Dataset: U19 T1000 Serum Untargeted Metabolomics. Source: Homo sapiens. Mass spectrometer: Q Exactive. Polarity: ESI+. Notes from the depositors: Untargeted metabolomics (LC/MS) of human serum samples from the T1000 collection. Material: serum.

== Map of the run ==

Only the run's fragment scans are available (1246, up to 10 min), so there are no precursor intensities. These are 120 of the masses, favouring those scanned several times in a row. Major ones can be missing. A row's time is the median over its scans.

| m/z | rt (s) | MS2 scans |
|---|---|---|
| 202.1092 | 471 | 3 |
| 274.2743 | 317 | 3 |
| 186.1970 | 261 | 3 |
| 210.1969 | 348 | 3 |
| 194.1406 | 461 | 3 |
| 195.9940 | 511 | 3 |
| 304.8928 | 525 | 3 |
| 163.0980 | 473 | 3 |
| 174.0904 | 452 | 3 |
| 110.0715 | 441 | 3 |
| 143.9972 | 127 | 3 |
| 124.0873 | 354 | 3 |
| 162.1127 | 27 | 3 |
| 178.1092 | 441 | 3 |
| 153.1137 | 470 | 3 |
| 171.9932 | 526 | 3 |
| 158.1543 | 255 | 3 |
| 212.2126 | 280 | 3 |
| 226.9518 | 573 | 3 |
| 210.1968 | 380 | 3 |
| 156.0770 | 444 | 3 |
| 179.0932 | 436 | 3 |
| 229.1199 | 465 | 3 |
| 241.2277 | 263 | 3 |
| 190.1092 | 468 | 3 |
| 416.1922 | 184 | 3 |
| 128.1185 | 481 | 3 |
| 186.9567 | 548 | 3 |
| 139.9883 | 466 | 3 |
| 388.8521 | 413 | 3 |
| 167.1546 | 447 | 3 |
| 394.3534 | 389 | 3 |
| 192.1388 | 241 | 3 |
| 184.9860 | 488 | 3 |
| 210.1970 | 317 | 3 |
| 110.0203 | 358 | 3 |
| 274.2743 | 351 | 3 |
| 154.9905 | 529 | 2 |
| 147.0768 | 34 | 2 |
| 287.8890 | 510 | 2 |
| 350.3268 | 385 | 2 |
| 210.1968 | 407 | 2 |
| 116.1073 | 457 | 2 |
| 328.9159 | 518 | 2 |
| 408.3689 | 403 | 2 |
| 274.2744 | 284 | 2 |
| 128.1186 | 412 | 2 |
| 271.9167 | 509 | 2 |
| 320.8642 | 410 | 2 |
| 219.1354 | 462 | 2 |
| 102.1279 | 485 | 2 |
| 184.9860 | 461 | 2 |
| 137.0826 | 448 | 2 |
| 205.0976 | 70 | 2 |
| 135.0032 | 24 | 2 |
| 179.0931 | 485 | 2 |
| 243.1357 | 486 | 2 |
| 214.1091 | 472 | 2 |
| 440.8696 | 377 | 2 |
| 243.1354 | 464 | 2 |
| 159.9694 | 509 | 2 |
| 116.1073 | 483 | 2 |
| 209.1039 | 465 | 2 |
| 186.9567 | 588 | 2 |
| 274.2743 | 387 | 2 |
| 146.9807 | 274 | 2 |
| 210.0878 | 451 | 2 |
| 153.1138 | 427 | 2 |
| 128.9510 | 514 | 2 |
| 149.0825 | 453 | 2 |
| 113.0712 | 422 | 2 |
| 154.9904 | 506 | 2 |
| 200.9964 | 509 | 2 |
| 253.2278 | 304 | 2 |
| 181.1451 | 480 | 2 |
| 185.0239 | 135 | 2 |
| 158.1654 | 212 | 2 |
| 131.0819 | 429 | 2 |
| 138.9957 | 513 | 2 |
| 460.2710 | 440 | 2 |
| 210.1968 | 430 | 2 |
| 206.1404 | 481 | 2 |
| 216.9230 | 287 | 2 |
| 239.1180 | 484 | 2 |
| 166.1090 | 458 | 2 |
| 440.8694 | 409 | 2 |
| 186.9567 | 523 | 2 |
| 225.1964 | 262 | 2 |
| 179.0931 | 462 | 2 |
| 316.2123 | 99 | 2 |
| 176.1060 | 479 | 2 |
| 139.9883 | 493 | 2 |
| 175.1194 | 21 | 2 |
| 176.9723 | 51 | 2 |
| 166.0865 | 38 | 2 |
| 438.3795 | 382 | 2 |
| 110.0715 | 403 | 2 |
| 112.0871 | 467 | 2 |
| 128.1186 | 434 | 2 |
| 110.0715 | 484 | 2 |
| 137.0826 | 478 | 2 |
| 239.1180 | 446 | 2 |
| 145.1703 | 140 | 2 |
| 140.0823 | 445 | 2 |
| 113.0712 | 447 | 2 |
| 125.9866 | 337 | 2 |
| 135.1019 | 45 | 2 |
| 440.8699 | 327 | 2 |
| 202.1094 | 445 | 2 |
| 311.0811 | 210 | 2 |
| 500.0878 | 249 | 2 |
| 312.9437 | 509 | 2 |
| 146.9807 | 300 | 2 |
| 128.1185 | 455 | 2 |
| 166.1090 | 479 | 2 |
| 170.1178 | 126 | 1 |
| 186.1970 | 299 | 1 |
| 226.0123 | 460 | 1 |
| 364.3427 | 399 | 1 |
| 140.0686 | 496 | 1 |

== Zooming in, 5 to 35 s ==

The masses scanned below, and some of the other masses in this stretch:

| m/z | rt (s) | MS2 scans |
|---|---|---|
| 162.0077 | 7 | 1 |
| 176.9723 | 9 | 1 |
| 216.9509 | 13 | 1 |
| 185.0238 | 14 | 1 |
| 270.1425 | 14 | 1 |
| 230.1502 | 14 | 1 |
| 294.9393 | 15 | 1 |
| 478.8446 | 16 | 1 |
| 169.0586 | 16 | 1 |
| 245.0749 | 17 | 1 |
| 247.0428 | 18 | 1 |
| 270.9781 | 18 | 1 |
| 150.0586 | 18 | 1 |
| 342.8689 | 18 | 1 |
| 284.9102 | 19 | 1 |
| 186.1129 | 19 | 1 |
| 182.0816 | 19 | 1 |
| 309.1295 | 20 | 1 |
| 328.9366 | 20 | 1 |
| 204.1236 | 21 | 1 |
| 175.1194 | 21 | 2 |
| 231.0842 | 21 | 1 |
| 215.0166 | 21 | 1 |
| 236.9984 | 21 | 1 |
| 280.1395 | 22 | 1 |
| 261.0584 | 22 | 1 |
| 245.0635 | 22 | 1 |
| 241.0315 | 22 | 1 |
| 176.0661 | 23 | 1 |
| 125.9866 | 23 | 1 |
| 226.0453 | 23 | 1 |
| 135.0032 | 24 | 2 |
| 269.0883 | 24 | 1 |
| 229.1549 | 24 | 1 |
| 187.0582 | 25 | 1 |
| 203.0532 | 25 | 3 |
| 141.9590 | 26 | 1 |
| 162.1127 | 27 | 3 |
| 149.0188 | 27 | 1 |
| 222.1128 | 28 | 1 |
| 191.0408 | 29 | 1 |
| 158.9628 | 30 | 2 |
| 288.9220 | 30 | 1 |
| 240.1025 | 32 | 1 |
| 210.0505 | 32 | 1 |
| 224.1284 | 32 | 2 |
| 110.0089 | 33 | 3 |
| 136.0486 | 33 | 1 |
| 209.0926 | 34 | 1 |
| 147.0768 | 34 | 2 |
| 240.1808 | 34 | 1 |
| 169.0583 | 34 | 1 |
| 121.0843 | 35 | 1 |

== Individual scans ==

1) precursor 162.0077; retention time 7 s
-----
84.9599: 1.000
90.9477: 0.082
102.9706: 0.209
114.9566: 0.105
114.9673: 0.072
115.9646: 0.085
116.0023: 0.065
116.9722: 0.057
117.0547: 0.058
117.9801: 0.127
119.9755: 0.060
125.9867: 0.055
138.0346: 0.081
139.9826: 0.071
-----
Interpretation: Likely inorganic or metal-containing ion. Estimated probability 0.80.

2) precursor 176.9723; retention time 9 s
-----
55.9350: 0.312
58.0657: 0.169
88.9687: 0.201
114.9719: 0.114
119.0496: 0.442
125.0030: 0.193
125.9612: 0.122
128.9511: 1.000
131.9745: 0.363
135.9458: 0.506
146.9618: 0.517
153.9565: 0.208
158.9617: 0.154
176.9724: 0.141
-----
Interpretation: Likely inorganic or metal-containing ion. Estimated probability 0.80.

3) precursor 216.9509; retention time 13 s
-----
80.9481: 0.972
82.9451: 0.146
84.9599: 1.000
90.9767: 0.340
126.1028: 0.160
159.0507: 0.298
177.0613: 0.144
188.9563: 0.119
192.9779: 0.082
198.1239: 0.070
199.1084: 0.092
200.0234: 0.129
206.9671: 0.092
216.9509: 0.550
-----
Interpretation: Likely inorganic or metal-containing ion. A better scan would help confirm this. Estimated probability 0.78.

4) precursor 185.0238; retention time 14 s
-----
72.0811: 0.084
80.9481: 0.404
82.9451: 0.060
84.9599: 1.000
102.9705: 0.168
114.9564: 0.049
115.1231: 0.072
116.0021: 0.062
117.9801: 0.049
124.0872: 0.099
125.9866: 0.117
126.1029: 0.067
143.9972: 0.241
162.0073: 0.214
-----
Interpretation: Reads as calcium adduct ion (CaC5H9N2O3+). Estimated probability 0.53.

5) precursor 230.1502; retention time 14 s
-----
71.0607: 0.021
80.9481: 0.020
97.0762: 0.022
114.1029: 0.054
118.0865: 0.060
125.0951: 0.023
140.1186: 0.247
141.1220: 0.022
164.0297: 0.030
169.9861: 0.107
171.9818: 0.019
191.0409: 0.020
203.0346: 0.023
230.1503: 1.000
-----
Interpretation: By mass alone: 140.1186 C7H14N3+, 118.0865 C5H12NO2+, 114.1029 C5H12N3+, 97.0762 C5H9N2+, 71.0607 C3H7N2+.

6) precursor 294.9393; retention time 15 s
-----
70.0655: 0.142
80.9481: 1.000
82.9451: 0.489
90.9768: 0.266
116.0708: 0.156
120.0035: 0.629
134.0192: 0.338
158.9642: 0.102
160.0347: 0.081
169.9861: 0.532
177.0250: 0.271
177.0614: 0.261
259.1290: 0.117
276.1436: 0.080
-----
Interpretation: By mass alone: 70.0655 C4H8N+.

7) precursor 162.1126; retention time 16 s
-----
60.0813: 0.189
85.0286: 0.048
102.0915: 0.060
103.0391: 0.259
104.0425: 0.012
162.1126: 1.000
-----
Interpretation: Ion formula C7H16NO3+; adduct and structure open. Estimated probability 1.00.
Peak formulas, by exact mass: 60.0813 C3H10N+; 85.0286 C4H5O2+; 102.0915 C5H12NO+ loss of C2H4O2; 103.0391 C4H7O3+ loss of C3H9N; 162.1126 precursor

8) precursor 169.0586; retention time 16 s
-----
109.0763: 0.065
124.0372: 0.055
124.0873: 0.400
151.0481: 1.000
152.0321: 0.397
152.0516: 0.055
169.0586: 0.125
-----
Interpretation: Likely Glutamine, NC(=O)CCC(N)C(=O)O (C5H10N2O3, [M+Na]+). Estimated probability 0.82.
Ranked candidates for C5H10N2O3 [M+Na]+: Glutamine, NC(=O)CCC(N)C(=O)O, p=0.82; none of these, p=0.18
Peak formulas, by exact mass: 124.0372 C4H7NNaO2+ loss of CH3NO; 151.0481 C5H8N2NaO2+ loss of H2O; 152.0321 C5H7NNaO3+ loss of NH3; 169.0586 precursor

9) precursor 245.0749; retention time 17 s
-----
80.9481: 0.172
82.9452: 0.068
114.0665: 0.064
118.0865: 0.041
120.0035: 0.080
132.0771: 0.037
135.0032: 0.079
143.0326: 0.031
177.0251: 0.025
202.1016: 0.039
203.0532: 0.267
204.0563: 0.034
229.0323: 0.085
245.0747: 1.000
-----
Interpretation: Tentative composition C7H14N2NaO6+.

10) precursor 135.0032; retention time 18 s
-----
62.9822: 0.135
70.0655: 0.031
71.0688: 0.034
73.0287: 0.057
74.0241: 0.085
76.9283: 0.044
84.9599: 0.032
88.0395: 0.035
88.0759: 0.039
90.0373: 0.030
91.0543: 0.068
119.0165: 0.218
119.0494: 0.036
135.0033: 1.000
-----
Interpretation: No confident match or formula.

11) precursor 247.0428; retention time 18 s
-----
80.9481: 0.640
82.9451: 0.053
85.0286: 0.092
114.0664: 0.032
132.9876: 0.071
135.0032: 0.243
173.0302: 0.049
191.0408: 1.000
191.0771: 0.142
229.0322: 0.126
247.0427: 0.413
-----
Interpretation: Tentative composition C7H12NaO8+. The call may need more than this one scan. Some main peaks are unassigned, so the spectrum may be mixed.

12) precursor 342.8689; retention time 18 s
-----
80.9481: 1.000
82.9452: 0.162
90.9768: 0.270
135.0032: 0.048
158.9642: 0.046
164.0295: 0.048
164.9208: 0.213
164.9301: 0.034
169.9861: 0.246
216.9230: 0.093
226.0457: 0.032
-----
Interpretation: Likely inorganic or metal-containing ion. Estimated probability 0.80.

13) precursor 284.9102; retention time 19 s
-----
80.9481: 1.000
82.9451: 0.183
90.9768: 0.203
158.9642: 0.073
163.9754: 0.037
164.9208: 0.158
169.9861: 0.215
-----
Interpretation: Likely inorganic or metal-containing ion. Estimated probability 0.80.

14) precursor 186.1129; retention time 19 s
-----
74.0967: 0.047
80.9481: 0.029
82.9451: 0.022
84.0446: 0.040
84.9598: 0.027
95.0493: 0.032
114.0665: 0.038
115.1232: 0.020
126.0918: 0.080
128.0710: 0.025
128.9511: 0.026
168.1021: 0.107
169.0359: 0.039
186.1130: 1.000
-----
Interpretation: Tentative composition C9H16NO3+. Estimated probability 0.81.
Peak formulas, by exact mass: 74.0967 C4H12N+; 84.0446 C4H6NO+; 95.0493 C6H7O+ loss of C3H9NO2; 126.0918 C7H12NO+ loss of C2H4O2; 128.0710 C6H10NO2+ loss of C3H6O; 168.1021 C9H14NO2+ loss of H2O; 186.1130 precursor

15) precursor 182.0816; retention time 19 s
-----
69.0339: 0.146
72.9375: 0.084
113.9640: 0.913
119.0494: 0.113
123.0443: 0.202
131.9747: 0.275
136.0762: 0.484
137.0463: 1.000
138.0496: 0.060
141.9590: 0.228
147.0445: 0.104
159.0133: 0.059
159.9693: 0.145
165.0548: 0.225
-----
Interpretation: Ion formula C9H12NO3+; adduct and structure open.

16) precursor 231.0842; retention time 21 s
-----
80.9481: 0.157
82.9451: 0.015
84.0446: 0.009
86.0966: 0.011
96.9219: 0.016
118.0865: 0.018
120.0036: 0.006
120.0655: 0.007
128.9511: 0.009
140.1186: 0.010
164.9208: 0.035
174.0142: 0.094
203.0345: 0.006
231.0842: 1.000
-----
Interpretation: By mass alone: 84.0446 C4H6NO+.

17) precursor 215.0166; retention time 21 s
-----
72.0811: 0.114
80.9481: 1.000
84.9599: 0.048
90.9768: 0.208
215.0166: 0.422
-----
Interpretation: Likely inorganic or metal-containing ion. Estimated probability 0.80.

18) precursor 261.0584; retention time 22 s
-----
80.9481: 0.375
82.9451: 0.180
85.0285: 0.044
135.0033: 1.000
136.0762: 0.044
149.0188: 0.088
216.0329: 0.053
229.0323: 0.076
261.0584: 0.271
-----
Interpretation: Tentative composition C8H14NaO8+. Some main peaks are unassigned, so the spectrum may be mixed.

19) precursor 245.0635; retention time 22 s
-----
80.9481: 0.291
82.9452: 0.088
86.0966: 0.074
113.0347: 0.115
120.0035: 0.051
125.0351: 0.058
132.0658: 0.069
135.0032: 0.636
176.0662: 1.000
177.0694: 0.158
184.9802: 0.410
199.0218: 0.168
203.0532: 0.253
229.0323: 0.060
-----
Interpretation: Losses from the precursor: C2H2O to 203.0532, C2H6O to 199.0218. By mass alone: 125.0351 C5H5N2O2+, 113.0347 C4H5N2O2+.

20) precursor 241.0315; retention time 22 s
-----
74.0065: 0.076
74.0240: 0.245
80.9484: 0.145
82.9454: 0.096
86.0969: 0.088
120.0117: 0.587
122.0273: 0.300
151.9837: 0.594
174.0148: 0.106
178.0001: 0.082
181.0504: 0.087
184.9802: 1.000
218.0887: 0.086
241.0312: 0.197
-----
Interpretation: Best structure, with high confidence: Cystine, NC(CSSCC(N)C(=O)O)C(=O)O (C6H12N2O4S2, [M+H]+). Estimated probability 0.92. Class: Carboxylic acids and derivatives.
Ranked candidates for C6H12N2O4S2 [M+H]+: Cystine, NC(CSSCC(N)C(=O)O)C(=O)O, p=0.92; none of these, p=0.08
Peak formulas, by exact mass: 74.0065 C2H4NS+; 74.0240 C2H4NO2+; 86.0969 C5H12N+; 120.0117 C3H6NO2S+; 122.0273 C3H8NO2S+; 151.9837 C3H6NO2S2+ loss of C3H7NO2; 178.0001 C5H8NO2S2+ loss of CH5NO2; 241.0312 precursor

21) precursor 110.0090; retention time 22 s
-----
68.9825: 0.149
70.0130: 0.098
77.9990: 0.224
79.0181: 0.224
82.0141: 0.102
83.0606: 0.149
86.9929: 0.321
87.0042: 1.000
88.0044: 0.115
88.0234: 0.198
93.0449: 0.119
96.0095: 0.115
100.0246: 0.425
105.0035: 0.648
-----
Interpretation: Reads as magnesium adduct ion (MgC3H4NO2+). Estimated probability 0.94.

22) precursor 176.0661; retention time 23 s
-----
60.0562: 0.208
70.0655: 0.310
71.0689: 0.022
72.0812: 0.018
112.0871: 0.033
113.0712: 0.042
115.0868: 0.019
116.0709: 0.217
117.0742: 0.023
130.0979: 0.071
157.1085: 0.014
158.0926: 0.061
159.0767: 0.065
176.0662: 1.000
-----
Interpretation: Tentative composition C5H10N3O4+. May be an in-source fragment. Estimated probability 0.69.
Peak formulas, by exact mass: 70.0655 C4H8N+; 72.0812 C4H10N+; 176.0662 precursor

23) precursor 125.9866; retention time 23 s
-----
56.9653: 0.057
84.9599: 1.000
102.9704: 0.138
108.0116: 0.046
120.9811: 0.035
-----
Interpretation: Reads as calcium adduct ion (CaC3H4NO2+). Estimated probability 0.65.

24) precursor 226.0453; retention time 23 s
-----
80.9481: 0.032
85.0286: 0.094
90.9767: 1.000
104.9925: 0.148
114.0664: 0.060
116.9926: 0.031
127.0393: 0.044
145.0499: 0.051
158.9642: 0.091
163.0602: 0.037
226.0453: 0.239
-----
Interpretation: Likely inorganic or metal-containing ion. Estimated probability 0.80.

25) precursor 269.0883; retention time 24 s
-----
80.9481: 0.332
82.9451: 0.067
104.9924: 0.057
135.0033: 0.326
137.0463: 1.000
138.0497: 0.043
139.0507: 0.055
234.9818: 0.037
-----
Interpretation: Tentatively Inosine, O=c1nc[nH]c2c1ncn2C1OC(CO)C(O)C1O (C10H12N4O5, [M+H]+). Estimated probability 0.65.
Ranked candidates for C10H12N4O5 [M+H]+: Inosine, O=c1nc[nH]c2c1ncn2C1OC(CO)C(O)C1O, p=0.65; Allopurinol riboside, OCC1OC(n2ncc3c(O)ncnc32)C(O)C1O, p=0.09; none of these, p=0.26
Peak formulas, by exact mass: 135.0033 C2H3N2O5+; 137.0463 C5H5N4O+; 139.0507 C6H7N2O2+

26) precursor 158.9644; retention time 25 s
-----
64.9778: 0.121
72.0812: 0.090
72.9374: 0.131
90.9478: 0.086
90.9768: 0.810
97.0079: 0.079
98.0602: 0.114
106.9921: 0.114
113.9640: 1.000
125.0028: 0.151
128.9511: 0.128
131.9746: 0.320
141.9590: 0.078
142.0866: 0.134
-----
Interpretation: Likely salt cluster ion. Estimated probability 0.80.

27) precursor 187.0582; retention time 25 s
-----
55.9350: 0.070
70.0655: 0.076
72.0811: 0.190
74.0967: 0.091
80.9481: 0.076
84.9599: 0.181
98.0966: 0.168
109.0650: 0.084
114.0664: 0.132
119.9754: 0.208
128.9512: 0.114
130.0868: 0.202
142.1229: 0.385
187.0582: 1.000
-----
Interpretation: By mass alone: 114.0664 C4H8N3O+.

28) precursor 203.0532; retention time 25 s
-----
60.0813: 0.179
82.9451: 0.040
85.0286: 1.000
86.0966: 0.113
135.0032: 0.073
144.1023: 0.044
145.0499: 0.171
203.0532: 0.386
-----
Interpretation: By mass alone: 85.0286 C4H5O2+.

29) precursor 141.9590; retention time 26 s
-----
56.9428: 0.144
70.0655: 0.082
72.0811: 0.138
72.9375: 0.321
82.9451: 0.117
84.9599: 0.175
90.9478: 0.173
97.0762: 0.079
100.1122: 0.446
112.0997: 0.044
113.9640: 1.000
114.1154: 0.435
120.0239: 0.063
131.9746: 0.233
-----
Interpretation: Likely inorganic or metal-containing ion. Estimated probability 0.80.

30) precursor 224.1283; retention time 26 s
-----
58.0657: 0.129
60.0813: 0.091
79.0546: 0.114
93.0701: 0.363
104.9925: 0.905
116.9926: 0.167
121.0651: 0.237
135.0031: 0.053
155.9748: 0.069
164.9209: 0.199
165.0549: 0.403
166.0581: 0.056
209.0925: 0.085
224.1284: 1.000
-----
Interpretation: Tentative composition C12H18NO3+. Estimated probability 0.57.
Peak formulas, by exact mass: 58.0657 C3H8N+; 60.0813 C3H10N+; 79.0546 C6H7+; 93.0701 C7H9+; 121.0651 C8H9O+; 165.0549 C9H9O3+ loss of C3H9N; 224.1284 precursor

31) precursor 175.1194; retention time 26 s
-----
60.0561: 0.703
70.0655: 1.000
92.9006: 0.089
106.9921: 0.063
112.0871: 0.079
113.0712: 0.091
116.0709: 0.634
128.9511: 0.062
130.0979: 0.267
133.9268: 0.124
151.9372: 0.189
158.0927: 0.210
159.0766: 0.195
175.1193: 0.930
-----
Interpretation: Tentative: Arginine (C6H14N4O2, [M+H]+), N=C(N)NCCCC(N)C(=O)O, or a close isomer.
Peak formulas, by exact mass: 70.0655 C4H8N+; 112.0871 C5H10N3+ loss of CH5NO2; 113.0712 C5H9N2O+ loss of CH6N2O; 116.0709 C5H10NO2+ loss of CH5N3; 130.0979 C5H12N3O+ loss of CH3NO; 158.0927 C6H12N3O2+ loss of NH3; 175.1193 precursor

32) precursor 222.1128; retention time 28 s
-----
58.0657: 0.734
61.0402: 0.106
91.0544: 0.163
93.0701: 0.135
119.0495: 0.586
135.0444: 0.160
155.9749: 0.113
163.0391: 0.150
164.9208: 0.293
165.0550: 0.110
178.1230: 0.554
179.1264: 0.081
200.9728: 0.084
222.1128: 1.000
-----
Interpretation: Ion formula C12H16NO3+; adduct and structure open. Estimated probability 1.00.
Peak formulas, by exact mass: 58.0657 C3H8N+; 91.0544 C7H7+; 93.0701 C7H9+; 119.0495 C8H7O+; 135.0444 C8H7O2+ loss of C4H9NO; 163.0391 C9H7O3+ loss of C3H9N; 165.0550 C9H9O3+ loss of C3H7N; 178.1230 C11H16NO+ loss of CO2; 222.1128 precursor

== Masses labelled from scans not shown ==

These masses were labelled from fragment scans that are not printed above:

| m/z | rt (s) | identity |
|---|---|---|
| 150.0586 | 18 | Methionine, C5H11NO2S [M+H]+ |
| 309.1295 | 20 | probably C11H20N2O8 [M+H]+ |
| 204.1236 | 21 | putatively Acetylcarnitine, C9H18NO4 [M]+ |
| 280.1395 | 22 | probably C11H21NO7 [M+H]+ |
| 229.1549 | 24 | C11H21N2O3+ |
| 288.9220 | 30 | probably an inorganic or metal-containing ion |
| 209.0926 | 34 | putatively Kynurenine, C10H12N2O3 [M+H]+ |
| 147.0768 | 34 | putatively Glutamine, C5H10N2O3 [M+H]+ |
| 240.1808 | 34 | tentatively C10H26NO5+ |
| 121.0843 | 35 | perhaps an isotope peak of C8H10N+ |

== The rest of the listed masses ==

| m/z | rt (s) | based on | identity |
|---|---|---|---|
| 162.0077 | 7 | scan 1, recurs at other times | probably an inorganic or metal-containing ion (perhaps background, or a peak's tail) |
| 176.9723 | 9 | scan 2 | probably an inorganic or metal-containing ion |
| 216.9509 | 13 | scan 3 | probably an inorganic or metal-containing ion |
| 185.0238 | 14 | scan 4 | probably a calcium adduct ion |
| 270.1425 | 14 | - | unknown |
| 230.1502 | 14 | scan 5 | unknown |
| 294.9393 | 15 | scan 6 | unknown |
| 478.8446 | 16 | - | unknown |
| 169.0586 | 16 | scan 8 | likely Glutamine, C5H10N2O3 [M+Na]+ |
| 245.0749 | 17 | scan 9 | tentatively C7H14N2NaO6+ |
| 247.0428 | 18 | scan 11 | tentatively C7H12NaO8+ (the spectrum may be mixed) |
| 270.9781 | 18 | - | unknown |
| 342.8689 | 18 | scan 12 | probably an inorganic or metal-containing ion |
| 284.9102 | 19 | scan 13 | probably an inorganic or metal-containing ion |
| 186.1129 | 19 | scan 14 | tentatively C9H16NO3+ |
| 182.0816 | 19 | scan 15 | probably C9H12NO3+ |
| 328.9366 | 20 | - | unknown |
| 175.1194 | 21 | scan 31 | tentatively Arginine or an isomer, C6H14N4O2 [M+H]+ |
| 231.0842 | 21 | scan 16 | unknown |
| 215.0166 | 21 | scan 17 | probably an inorganic or metal-containing ion |
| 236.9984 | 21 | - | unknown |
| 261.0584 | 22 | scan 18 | tentatively C8H14NaO8+ (the spectrum may be mixed) |
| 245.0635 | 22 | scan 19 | unknown |
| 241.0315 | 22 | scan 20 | Cystine, C6H12N2O4S2 [M+H]+ |
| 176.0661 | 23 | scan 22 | tentatively C5H10N3O4+ |
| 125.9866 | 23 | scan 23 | probably a calcium adduct ion |
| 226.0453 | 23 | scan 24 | probably an inorganic or metal-containing ion |
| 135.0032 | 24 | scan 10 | unknown |
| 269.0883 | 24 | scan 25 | tentatively Inosine, C10H12N4O5 [M+H]+ |
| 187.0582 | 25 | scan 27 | unknown |
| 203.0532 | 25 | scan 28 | unknown |
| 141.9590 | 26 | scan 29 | probably an inorganic or metal-containing ion |
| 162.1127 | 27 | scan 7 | C7H16NO3+ |
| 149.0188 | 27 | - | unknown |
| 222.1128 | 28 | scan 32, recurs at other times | C12H16NO3+ (perhaps background, or a peak's tail) |
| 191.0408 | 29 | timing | probably [M+2Na-H]+ of the molecule that gives 147.0768 (putatively Glutamine) |
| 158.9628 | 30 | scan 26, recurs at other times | probably a salt cluster ion (perhaps background, or a peak's tail) |
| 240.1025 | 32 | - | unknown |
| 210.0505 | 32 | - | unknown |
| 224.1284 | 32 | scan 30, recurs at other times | tentatively C12H18NO3+ (perhaps background, or a peak's tail) |
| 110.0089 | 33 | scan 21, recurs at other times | probably a magnesium adduct ion (perhaps background, or a peak's tail) |
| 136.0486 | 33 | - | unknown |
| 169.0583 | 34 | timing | probably [M+Na]+ of the molecule that gives 147.0768 (putatively Glutamine) |

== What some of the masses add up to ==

- At 34 s, 3 masses probably come from one molecule, putatively Glutamine (C5H10N2O3): 147.0768 [M+H]+, 169.0583 [M+Na]+ and 191.0408 [M+2Na-H]+.